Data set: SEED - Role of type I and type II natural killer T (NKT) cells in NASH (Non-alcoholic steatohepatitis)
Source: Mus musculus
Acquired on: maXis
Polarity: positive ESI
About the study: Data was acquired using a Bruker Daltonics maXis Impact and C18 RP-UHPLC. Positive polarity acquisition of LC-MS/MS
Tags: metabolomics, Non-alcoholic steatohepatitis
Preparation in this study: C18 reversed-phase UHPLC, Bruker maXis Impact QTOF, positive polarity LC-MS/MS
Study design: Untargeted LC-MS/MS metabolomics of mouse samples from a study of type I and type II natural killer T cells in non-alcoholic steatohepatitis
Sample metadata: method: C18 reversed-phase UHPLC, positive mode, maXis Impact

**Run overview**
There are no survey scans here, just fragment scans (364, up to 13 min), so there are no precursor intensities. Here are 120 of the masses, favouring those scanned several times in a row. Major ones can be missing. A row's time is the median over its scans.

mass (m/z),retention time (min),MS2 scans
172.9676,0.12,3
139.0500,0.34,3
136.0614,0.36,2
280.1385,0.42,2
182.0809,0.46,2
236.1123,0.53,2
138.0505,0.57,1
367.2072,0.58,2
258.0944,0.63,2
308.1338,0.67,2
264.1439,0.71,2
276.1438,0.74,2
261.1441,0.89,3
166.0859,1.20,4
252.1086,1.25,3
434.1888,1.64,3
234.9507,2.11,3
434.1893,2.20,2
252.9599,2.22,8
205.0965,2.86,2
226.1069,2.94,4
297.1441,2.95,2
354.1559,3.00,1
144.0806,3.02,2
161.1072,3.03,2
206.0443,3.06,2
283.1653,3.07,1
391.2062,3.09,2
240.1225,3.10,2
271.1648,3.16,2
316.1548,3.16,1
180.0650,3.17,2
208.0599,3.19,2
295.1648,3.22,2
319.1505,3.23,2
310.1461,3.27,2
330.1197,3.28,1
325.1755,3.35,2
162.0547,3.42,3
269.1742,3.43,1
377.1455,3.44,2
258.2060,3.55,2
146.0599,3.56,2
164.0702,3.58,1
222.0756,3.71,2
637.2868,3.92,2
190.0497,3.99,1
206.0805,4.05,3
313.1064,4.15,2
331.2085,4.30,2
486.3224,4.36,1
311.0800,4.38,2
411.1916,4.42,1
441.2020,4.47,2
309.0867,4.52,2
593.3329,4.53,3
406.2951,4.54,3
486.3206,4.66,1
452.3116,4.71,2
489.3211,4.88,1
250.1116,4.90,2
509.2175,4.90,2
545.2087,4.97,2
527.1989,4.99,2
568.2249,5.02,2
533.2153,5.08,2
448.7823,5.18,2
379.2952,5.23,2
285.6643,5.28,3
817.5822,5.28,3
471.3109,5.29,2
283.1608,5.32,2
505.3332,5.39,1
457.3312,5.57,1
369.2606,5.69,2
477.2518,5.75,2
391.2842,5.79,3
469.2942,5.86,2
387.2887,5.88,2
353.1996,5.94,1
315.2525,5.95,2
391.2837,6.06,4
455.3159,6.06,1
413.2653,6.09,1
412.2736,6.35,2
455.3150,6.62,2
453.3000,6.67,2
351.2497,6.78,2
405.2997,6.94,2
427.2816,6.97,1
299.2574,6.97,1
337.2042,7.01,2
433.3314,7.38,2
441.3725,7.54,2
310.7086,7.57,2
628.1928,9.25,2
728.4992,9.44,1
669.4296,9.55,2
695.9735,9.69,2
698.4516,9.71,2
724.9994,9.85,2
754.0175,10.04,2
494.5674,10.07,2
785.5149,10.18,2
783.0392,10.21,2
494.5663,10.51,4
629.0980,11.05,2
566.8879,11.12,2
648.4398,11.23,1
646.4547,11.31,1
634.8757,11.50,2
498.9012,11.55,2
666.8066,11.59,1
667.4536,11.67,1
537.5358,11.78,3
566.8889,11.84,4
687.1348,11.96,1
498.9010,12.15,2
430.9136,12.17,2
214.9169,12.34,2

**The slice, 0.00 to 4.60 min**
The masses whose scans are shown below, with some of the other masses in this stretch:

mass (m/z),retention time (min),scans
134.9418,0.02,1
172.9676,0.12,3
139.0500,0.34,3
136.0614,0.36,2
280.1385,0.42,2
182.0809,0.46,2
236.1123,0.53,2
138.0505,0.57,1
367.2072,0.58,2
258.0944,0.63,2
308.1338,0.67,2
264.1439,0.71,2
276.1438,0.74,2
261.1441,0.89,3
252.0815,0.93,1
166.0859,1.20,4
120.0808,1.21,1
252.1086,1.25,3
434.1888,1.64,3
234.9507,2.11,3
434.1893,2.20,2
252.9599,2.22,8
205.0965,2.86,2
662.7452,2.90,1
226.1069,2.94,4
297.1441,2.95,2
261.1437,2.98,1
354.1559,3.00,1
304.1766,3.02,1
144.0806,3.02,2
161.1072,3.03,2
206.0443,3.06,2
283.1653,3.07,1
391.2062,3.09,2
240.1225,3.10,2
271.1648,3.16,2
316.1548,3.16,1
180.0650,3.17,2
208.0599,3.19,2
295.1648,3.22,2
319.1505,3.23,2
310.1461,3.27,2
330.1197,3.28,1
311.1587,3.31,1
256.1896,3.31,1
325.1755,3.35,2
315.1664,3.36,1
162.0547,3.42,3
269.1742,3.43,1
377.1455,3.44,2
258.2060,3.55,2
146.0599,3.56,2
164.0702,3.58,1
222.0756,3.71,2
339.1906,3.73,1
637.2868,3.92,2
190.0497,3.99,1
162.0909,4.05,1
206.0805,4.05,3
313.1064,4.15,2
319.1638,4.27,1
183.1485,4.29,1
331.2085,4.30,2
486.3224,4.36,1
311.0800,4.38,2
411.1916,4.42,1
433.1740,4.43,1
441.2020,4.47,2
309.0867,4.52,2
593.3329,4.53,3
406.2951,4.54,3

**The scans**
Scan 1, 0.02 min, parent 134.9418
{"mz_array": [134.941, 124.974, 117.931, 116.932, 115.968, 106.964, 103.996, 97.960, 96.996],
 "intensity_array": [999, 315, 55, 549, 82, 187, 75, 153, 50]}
Reads as inorganic or metal-containing ion. (p = 0.80)

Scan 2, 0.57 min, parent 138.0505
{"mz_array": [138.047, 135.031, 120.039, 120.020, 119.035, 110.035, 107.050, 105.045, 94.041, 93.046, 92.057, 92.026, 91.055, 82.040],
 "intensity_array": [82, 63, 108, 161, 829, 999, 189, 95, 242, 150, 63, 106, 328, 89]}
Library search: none. Formula: undetermined.

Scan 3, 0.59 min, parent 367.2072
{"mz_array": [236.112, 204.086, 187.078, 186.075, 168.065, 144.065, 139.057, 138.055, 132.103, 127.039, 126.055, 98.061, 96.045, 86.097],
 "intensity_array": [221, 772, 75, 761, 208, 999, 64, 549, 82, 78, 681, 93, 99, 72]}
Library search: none. Tentative formulas, best first: C15H31N2O8+ 0.36. Low-mass fragments fit 144.065 C6H10NO3+, 138.055 C7H8NO2+, 127.039 C6H7O3+, 126.055 C6H8NO2+, 98.061 C5H8NO+, 96.045 C5H6NO+.

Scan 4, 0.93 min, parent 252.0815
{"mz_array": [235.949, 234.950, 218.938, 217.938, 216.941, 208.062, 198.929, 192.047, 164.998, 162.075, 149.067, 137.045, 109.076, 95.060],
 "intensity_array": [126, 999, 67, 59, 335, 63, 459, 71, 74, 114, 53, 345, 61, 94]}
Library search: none. Formula: undetermined. Low-mass fragments fit 109.076 C6H9N2+, 95.060 C5H7N2+.

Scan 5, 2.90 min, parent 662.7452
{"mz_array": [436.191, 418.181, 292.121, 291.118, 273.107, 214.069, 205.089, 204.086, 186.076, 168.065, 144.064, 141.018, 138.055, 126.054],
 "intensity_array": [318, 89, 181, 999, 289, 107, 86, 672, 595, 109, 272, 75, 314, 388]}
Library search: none. Formula: undetermined. Low-mass fragments fit 141.018 C6H5O4+, 138.055 C7H8NO2+.

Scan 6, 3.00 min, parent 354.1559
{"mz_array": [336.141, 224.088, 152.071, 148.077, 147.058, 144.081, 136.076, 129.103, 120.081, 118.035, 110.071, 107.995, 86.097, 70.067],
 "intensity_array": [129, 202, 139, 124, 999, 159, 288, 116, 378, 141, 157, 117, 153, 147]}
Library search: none. Formula: undetermined. Low-mass fragments fit 144.081 C10H10N+, 136.076 C8H10NO+, 120.081 C8H10N+, 110.071 C5H8N3+, 86.097 C5H12N+.

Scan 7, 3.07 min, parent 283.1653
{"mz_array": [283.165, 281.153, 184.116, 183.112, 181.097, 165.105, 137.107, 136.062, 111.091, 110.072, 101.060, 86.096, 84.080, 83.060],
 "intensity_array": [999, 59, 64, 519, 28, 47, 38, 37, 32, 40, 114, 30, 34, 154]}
Best ion formula, uncertain: C14H23N2O4+. This ion alone may not settle the call. (p = 0.64).
Peak formulas, by exact mass:
- 83.060 C4H7N2+
- 84.080 C5H10N+ loss of C9H13NO4
- 86.096 C5H12N+ loss of C9H11NO4
- 101.060 C5H9O2+ loss of C9H14N2O2
- 111.091 C6H11N2+ loss of C8H12O4
- 137.107 C8H13N2+ loss of C6H10O4
- 181.097 C9H13N2O2+ loss of C5H10O2
- 183.112 C9H15N2O2+ loss of C5H8O2
- 283.165 C14H23N2O4+ precursor

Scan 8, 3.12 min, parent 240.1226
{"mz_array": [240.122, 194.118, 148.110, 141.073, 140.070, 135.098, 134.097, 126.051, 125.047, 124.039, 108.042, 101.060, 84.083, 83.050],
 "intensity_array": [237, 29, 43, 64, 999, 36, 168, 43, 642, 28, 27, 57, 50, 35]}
Best ion formula, uncertain: C12H18NO4+. The call may need more than this one scan. (p = 0.74).
Peak formulas, by exact mass:
- 101.060 C5H9O2+ loss of C7H9NO2
- 125.047 C6H7NO2+•
- 134.097 C9H12N+ loss of C3H6O4
- 140.070 C7H10NO2+ loss of C5H8O2
- 240.122 C12H18NO4+ precursor

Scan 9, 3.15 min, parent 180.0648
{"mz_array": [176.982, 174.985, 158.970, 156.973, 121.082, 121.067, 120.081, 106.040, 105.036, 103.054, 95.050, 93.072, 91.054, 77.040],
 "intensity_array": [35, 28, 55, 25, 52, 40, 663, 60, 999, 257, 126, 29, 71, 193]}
Likely Hippuric acid, O=C(O)CNC(=O)c1ccccc1 (C9H9NO3, [M+H]+).

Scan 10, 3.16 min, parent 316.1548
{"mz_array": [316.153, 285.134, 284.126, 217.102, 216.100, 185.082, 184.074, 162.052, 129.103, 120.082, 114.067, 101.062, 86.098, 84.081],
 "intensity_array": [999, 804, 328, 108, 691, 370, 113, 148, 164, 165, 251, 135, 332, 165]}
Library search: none. Formula: undetermined. Low-mass fragments fit 84.081 C5H10N+.

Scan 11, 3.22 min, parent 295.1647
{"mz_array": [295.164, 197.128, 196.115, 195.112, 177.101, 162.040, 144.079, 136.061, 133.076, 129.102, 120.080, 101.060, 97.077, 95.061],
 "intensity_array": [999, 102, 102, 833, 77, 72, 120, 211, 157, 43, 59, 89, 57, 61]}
Tentatively H-Leu-Tyr-OH, CC(C)CC(N)C(=O)NC(Cc1ccc(O)cc1)C(=O)O or a related isomer (C15H22N2O4, [M+H]+). This scan alone may not settle the call. (p = 0.66).
Peak formulas, by exact mass:
- 95.061 C5H7N2+
- 97.077 C5H9N2+ loss of C10H14O4
- 101.060 C5H9O2+ loss of C10H14N2O2
- 120.080 C8H10N+ loss of C7H13NO4
- 129.102 C6H13N2O+ loss of C9H10O3
- 133.076 C8H9N2+ loss of C7H14O4
- 136.061 C4H10NO4+ loss of C11H13N
- 195.112 C10H15N2O2+ loss of C5H8O2
- 197.128 C10H17N2O2+ loss of C5H6O2
- 295.164 C15H23N2O4+ precursor

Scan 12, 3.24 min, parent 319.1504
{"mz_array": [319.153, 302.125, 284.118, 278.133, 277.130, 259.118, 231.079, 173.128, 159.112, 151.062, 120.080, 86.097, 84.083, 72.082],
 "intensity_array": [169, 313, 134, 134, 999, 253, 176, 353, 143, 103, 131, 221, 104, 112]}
Best ion formula, uncertain: C14H19N6O3+. This scan alone may not settle the call. (p = 0.72).
Peak formulas, by exact mass:
- 86.097 C5H12N+
- 120.080 C8H10N+ loss of C6H9N5O3
- 151.062 C6H7N4O+ loss of C8H12N2O2
- 159.112 C7H15N2O2+ loss of C7H4N4O
- 259.118 C13H15N4O2+ loss of CH4N2O
- 277.130 C13H17N4O3+ loss of CH2N2
- 302.125 C14H16N5O3+ loss of NH3
- 319.153 C14H19N6O3+ precursor

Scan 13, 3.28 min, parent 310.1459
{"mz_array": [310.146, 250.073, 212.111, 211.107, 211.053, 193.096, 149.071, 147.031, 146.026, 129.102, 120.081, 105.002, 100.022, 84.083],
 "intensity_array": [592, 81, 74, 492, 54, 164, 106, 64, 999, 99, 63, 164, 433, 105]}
Best ion formula, uncertain: C16H24NO3S+. This scan alone may not settle the call. (p = 0.73).
Candidates for C16H23NO3S [M+H]+, with the chance of each:
- CCC(C)(C)c1ccc(OCC2NC(C(=O)O)CS2)cc1: 0.21
- Cc1ccc(C(C)(C)C)c(OCC2NC(C(=O)O)CS2)c1: 0.04
- not listed: 0.75
Peak formulas, by exact mass:
- 100.022 C4H6NS+
- 120.081 C8H10N+ loss of C8H14O3S
- 146.026 C5H8NO2S+ loss of C11H16O
- 310.146 C16H24NO3S+ precursor

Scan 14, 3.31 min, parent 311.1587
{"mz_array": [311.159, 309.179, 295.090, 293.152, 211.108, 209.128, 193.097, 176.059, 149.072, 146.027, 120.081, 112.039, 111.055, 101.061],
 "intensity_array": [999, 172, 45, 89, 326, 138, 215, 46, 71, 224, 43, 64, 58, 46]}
Best ion formula, uncertain: C15H23N2O5+. This scan alone may not settle the call. (p = 0.70).
Peak formulas, by exact mass:
- 111.055 C5H7N2O+
- 112.039 C5H6NO2+ loss of C10H17NO3
- 120.081 C8H10N+ loss of C7H13NO5
- 176.059 C9H8N2O2+•
- 193.097 C10H13N2O2+ loss of C5H10O3
- 209.128 C11H17N2O2+ loss of C4H6O3
- 211.108 C10H15N2O3+ loss of C5H8O2
- 311.159 C15H23N2O5+ precursor

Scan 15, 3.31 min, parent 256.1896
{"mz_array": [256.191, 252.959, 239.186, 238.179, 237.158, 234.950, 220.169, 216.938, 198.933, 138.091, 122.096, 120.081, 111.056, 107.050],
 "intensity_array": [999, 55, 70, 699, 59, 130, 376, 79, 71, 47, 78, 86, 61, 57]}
Best ion formula, uncertain: C14H26NO3+. (p = 0.64).
Peak formulas, by exact mass:
- 107.050 C7H7O+
- 120.081 C8H10N+
- 122.096 C8H12N+ loss of C6H14O3
- 138.091 C8H12NO+ loss of C6H14O2
- 220.169 C14H22NO+ loss of 2 H2O
- 238.179 C14H24NO2+ loss of H2O
- 256.191 C14H26NO3+ precursor

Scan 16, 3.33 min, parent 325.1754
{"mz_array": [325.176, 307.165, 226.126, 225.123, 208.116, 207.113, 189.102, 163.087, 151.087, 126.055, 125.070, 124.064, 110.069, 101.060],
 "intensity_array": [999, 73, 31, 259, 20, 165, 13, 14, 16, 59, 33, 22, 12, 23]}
Best ion formula, uncertain: C16H25N2O5+. This scan alone may not settle the call. (p = 0.72).
Peak formulas, by exact mass:
- 101.060 C5H9O2+
- 125.070 C6H9N2O+
- 126.055 C6H8NO2+ loss of C10H17NO3
- 151.087 C8H11N2O+ loss of C8H14O4
- 163.087 C9H11N2O+ loss of C7H14O4
- 189.102 C11H13N2O+ loss of C5H12O4
- 207.113 C11H15N2O2+ loss of C5H10O3
- 225.123 C11H17N2O3+ loss of C5H8O2
- 307.165 C16H23N2O4+ loss of H2O
- 325.176 C16H25N2O5+ precursor

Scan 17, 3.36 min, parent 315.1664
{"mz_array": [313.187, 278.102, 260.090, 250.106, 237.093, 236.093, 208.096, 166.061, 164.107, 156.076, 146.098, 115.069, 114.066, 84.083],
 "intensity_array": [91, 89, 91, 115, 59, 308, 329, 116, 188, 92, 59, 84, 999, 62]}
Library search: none. Formula: undetermined. Low-mass fragments fit 164.107 C10H14NO+, 156.076 C6H10N3O2+, 114.066 C4H8N3O+.

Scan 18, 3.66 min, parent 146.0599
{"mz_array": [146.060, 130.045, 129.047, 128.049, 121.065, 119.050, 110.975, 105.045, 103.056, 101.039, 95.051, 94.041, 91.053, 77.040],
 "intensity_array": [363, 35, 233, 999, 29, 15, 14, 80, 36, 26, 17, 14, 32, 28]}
Composition C9H8NO+; not identified further. This scan alone may not settle the call. (p = 0.98).
Peak formulas, by exact mass:
- 128.049 C9H6N+ loss of H2O
- 146.060 C9H8NO+ precursor

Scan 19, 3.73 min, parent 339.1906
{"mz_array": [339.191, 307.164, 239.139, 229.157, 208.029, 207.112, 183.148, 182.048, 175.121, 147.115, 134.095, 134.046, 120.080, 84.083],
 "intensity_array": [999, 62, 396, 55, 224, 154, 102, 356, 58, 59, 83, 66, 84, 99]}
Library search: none. Formula: undetermined. Losses from the precursor: CH4O to 307.164. Low-mass fragments fit 120.080 C8H10N+.

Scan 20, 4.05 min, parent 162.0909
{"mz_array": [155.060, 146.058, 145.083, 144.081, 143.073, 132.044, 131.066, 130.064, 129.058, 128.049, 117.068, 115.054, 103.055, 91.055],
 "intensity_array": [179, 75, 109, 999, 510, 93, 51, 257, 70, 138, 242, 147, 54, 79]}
Likely Indole-3-ethanol, OCCc1c[nH]c2ccccc12 (C10H11NO, [M+H]+). (p = 0.76).
Candidates for C10H11NO [M+H]+, with the chance of each:
- Indole-3-ethanol, OCCc1c[nH]c2ccccc12: 0.76
- not listed: 0.24
Peak formulas, by exact mass:
- 115.054 C9H7+ loss of CH5NO
- 128.049 C9H6N+
- 132.044 C8H6NO+ loss of C2H6
- 143.073 C10H9N+•
- 144.081 C10H10N+ loss of H2O

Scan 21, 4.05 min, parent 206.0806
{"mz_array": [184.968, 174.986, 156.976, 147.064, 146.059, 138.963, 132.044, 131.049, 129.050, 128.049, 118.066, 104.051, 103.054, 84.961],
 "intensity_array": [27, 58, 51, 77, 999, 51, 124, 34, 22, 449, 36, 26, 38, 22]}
[M+H]+ of C11H11NO3; best candidate, uncertain: Methyl oxindole-3-acetate, COC(=O)CC1C(=O)Nc2ccccc21. (p = 0.69). Likely class: Indoles and derivatives.
Candidates for C11H11NO3 [M+H]+, with the chance of each:
- Methyl oxindole-3-acetate, COC(=O)CC1C(=O)Nc2ccccc21: 0.69
- 2-(4-oxo-2,3-dihydro-1H-quinolin-2-yl)acetic acid, O=C(O)CC1CC(=O)c2ccccc2N1: 0.04
- not listed: 0.27
Peak formulas, by exact mass:
- 128.049 C9H6N+ loss of C2H6O3
- 132.044 C8H6NO+ loss of C3H6O2
- 146.059 C9H8NO+ loss of C2H4O2

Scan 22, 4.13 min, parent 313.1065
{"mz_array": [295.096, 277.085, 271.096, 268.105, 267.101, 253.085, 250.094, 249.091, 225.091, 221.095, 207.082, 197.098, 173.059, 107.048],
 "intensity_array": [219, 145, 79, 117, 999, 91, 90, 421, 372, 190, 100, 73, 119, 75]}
Ion C18H17O5+, likely [M+H]+ of C18H16O5; structure open. (p = 0.89).
Peak formulas, by exact mass:
- 107.048 C7H7O+
- 173.059 C11H9O2+ loss of C7H8O3
- 225.091 C15H13O2+ loss of C3H4O3
- 249.091 C17H13O2+ loss of CH2O2 + H2O
- 253.085 C16H13O3+ loss of C2H4O2
- 267.101 C17H15O3+ loss of CH2O2
- 271.096 C16H15O4+ loss of C2H2O
- 277.085 C18H13O3+ loss of 2 H2O
- 295.096 C18H15O4+ loss of H2O

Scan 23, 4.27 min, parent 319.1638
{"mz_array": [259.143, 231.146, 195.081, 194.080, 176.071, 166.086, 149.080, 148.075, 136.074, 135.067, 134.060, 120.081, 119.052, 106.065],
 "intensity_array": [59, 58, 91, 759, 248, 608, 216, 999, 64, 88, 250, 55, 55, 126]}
Ion C17H23N2O4+, likely [M+H]+ of C17H22N2O4; structure open. (p = 0.87).
Peak formulas, by exact mass:
- 106.065 C7H8N+
- 120.081 C8H10N+ loss of C9H13NO4
- 134.060 C8H8NO+ loss of C9H15NO3
- 148.075 C9H10NO+ loss of C8H13NO3
- 166.086 C9H12NO2+ loss of C8H11NO2
- 176.071 C10H10NO2+ loss of C7H13NO2
- 194.080 C10H12NO3+ loss of C7H11NO
- 259.143 C15H19N2O2+ loss of C2H4O2

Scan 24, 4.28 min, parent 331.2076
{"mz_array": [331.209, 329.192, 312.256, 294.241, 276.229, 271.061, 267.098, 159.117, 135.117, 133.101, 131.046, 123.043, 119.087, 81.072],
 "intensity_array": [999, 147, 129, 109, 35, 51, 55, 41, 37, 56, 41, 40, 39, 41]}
Best ion formula, uncertain: C13H27N6O4+. The call may need more than this one scan.

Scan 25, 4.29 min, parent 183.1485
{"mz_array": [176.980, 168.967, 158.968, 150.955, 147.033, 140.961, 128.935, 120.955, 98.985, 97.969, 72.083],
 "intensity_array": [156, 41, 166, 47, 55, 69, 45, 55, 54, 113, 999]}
Best ion formula, uncertain: C10H19N2O+. This scan alone may not settle the call. Much of the strong signal is not assigned to this ion.

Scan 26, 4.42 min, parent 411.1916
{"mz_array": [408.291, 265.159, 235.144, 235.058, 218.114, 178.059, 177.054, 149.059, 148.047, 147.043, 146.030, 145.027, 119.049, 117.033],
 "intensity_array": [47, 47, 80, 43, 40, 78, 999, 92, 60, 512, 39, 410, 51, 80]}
Likely COc1cc(C=CC(=O)NCCCCNC(=O)C=Cc2ccc(O)cc2)ccc1O (C23H26N2O5, [M+H]+). (p = 0.71).
Candidates for C23H26N2O5 [M+H]+, with the chance of each:
- COc1cc(C=CC(=O)NCCCCNC(=O)C=Cc2ccc(O)cc2)ccc1O: 0.71
- Coumaroyl feruloylputrescine, COc1cc(C=CC(=O)N(CCCCN)C(=O)C=Cc2ccc(O)cc2)ccc1O: 0.04
- not listed: 0.25
Peak formulas, by exact mass:
- 117.033 C8H5O+
- 119.049 C8H7O+ from *C=Cc1ccc(O)cc1
- 145.027 C9H5O2+
- 147.043 C9H7O2+ coumaroyl acylium
- 149.059 C9H9O2+
- 177.054 C10H9O3+ feruloyl acylium
- 235.144 C13H19N2O2+ from *NCCCCNC(=O)C=Cc1ccc(O)cc1
- 265.159 C19H21O+ loss of C4H6N2O4

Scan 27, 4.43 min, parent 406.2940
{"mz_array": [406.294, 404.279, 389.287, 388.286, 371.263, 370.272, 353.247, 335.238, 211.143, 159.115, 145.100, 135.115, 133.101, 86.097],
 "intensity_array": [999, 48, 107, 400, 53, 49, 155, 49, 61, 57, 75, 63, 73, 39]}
Composition C24H40NO4+; not identified further. This scan alone may not settle the call.

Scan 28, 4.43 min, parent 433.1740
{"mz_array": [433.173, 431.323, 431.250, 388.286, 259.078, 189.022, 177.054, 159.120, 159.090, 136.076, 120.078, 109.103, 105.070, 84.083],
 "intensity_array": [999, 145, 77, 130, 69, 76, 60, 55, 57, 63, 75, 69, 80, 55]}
Comes out with scan 26, and the two masses fit one molecule, C23H26N2O5, as [M+H]+ there and [M+Na]+ here. The ion is then C23H26N2NaO5+.

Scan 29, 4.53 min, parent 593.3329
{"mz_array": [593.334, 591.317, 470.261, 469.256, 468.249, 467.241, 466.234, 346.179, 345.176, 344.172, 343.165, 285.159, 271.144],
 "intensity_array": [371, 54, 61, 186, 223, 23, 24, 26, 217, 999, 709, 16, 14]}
Ion C33H45N4O6+, likely [M+H]+ of C33H44N4O6; structure open. (p = 0.73). Likely class: Tetrapyrroles and derivatives.
Candidates for C33H44N4O6 [M+H]+, with the chance of each:
- CCC1=C(C)C(Cc2[nH]c(C=C3N=C(CC4NC(=O)C(C)C4CC)C(C)=C3CCC(=O)O)c(CCC(=O)O)c2C)NC1=O (in silico): 0.16
- not listed: 0.84
Peak formulas, by exact mass:
- 343.165 C19H23N2O4+
- 344.172 C19H24N2O4+•
- 468.249 C26H34N3O5+ loss of C7H11NO
- 593.334 C33H45N4O6+ precursor

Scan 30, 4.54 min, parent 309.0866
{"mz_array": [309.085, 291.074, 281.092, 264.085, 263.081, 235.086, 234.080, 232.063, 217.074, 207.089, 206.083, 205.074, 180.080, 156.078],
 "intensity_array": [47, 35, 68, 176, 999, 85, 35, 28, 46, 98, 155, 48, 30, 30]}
Likely Flazin, O=C(O)c1cc2c([nH]c3ccccc32)c(-c2ccc(CO)o2)n1 (C17H12N2O4, [M+H]+). (p = 0.81). Likely class: Harmala alkaloids.
Candidates for C17H12N2O4 [M+H]+, with the chance of each:
- Flazin, O=C(O)c1cc2c([nH]c3ccccc32)c(-c2ccc(CO)o2)n1: 0.81
- not listed: 0.19
Peak formulas, by exact mass:
- 206.083 C14H10N2+•
- 235.086 C15H11N2O+ loss of C2H2O3
- 263.081 C16H11N2O2+ loss of CH2O2
- 281.092 C16H13N2O3+ loss of CO
- 309.085 C17H13N2O4+ precursor

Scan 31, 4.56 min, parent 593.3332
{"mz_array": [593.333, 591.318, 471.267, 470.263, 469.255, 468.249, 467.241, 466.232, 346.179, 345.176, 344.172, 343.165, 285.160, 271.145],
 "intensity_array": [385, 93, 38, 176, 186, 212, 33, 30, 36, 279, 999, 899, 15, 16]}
Ion C33H45N4O6+, likely [M+H]+ of C33H44N4O6; structure open. (p = 0.88). Likely class: Tetrapyrroles and derivatives.
Candidates for C33H44N4O6 [M+H]+, with the chance of each:
- CCC1=C(C)C(=O)NC1CC1=NC(=Cc2[nH]c(CC3NC(=O)C(CC)C3C)c(C)c2CCC(=O)O)C(CCC(=O)O)=C1C (in silico): 0.12
- CCC=C(C)C(Cc1[nH]c(C=C2N=C(CC3NC(=O)C(C)=C3CC)C(C)=C2CCC(=O)O)c(CCC(=O)O)c1C)NC=O: 0.04
- not listed: 0.84
Peak formulas, by exact mass:
- 343.165 C19H23N2O4+
- 344.172 C19H24N2O4+•
- 468.249 C26H34N3O5+ loss of C7H11NO
- 469.255 C26H35N3O5+•
- 470.263 C26H36N3O5+ loss of C7H9NO
- 593.333 C33H45N4O6+ precursor

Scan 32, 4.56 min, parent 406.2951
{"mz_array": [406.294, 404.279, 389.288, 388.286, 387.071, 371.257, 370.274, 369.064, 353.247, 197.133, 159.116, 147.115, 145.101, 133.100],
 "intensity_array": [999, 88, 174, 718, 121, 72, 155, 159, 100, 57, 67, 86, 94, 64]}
Composition C24H40NO4+; not identified further. This scan alone may not settle the call. (p = 0.96).
Peak formulas, by exact mass:
- 133.100 C10H13+
- 145.101 C11H13+
- 159.116 C12H15+
- 197.133 C15H17+
- 353.247 C24H33O2+ loss of 2 H2O + NH3
- 370.274 C24H36NO2+ loss of 2 H2O
- 371.257 C24H35O3+ loss of H2O + NH3
- 388.286 C24H38NO3+ loss of H2O
- 406.294 C24H40NO4+ precursor

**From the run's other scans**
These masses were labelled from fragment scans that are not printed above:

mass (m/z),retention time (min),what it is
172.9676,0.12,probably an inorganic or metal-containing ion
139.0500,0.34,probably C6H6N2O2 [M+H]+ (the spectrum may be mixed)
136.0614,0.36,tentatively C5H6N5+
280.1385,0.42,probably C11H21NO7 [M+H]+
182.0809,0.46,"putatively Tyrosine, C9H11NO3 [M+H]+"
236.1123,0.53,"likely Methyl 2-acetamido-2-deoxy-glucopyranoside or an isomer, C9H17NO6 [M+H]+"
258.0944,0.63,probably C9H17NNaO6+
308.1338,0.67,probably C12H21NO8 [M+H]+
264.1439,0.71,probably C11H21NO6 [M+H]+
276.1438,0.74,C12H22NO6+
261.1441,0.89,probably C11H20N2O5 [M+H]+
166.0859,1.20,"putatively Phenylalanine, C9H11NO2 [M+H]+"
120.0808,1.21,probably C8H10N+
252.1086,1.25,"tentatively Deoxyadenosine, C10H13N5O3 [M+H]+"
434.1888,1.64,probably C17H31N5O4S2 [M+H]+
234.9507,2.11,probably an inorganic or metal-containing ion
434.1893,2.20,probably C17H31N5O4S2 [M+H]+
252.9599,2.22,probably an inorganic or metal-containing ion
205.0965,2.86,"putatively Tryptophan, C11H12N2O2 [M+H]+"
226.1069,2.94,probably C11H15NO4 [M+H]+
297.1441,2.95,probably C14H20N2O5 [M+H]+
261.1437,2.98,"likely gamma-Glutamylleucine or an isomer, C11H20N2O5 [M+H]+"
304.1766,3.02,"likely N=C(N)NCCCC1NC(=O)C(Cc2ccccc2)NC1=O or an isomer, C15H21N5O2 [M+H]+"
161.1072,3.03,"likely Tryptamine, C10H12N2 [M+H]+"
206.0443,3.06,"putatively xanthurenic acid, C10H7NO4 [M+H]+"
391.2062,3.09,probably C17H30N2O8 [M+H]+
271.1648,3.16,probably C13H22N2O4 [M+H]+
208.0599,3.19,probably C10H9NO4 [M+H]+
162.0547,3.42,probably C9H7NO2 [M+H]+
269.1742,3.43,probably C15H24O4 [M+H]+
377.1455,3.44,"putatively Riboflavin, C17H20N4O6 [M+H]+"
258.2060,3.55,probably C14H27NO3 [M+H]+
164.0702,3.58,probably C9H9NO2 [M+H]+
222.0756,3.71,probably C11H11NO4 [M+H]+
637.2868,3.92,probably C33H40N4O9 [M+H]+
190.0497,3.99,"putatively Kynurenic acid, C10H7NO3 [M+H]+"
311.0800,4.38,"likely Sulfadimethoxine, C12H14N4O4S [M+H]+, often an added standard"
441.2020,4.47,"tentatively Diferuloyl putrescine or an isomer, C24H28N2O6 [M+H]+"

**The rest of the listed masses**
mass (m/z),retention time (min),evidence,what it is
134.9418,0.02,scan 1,probably an inorganic or metal-containing ion
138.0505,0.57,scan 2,unassigned
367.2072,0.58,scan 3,unassigned
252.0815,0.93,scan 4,unassigned
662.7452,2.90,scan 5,unassigned
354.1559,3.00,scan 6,unassigned
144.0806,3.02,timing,probably [M+H-NH3]+ of the molecule that gives 161.1072 (likely Tryptamine)
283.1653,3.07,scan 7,tentatively C14H23N2O4+
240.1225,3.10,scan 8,tentatively C12H18NO4+
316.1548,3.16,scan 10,unassigned
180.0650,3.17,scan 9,"likely Hippuric acid, C9H9NO3 [M+H]+"
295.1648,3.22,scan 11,"tentatively H-Leu-Tyr-OH or an isomer, C15H22N2O4 [M+H]+"
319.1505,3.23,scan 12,tentatively C14H19N6O3+
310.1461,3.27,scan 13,tentatively C16H24NO3S+
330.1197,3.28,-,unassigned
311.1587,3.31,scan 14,tentatively C15H23N2O5+
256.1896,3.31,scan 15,tentatively C14H26NO3+
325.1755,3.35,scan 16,tentatively C16H25N2O5+
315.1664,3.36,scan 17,unassigned
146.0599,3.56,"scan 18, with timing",probably [M+H-H2O]+ of the molecule that gives 164.0702 (C9H9NO2)
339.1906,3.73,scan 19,unassigned
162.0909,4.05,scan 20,"likely Indole-3-ethanol, C10H11NO [M+H]+"
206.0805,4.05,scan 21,"tentatively Methyl oxindole-3-acetate, C11H11NO3 [M+H]+"
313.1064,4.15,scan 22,probably C18H16O5 [M+H]+
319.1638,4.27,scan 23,probably C17H22N2O4 [M+H]+
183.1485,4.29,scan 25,tentatively C10H19N2O+ (the spectrum may be mixed)
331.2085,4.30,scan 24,tentatively C13H27N6O4+
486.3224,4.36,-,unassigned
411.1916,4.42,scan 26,"likely COc1cc(C=CC(=O)NCCCCNC(=O)C=Cc2ccc(O)cc2)ccc1O, C23H26N2O5 [M+H]+"
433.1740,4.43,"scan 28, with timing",probably [M+Na]+ of the molecule that gives 411.1916 (C23H26N2O5)
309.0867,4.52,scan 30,"likely Flazin, C17H12N2O4 [M+H]+"
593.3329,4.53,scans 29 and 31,probably C33H44N4O6 [M+H]+
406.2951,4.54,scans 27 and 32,probably C24H40NO4+

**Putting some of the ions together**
- At 3.03 min, 2 masses probably come from one molecule, likely Tryptamine (C10H12N2): 161.1072 [M+H]+ and 144.0806 [M+H-NH3]+.
- At 3.58 min, 2 masses probably come from one molecule, C9H9NO2: 164.0702 [M+H]+ and 146.0599 [M+H-H2O]+.
- At 4.42 min, 2 masses probably come from one molecule, likely COc1cc(C=CC(=O)NCCCCNC(=O)C=Cc2ccc(O)cc2)ccc1O (C23H26N2O5): 411.1916 [M+H]+ and 433.1740 [M+Na]+.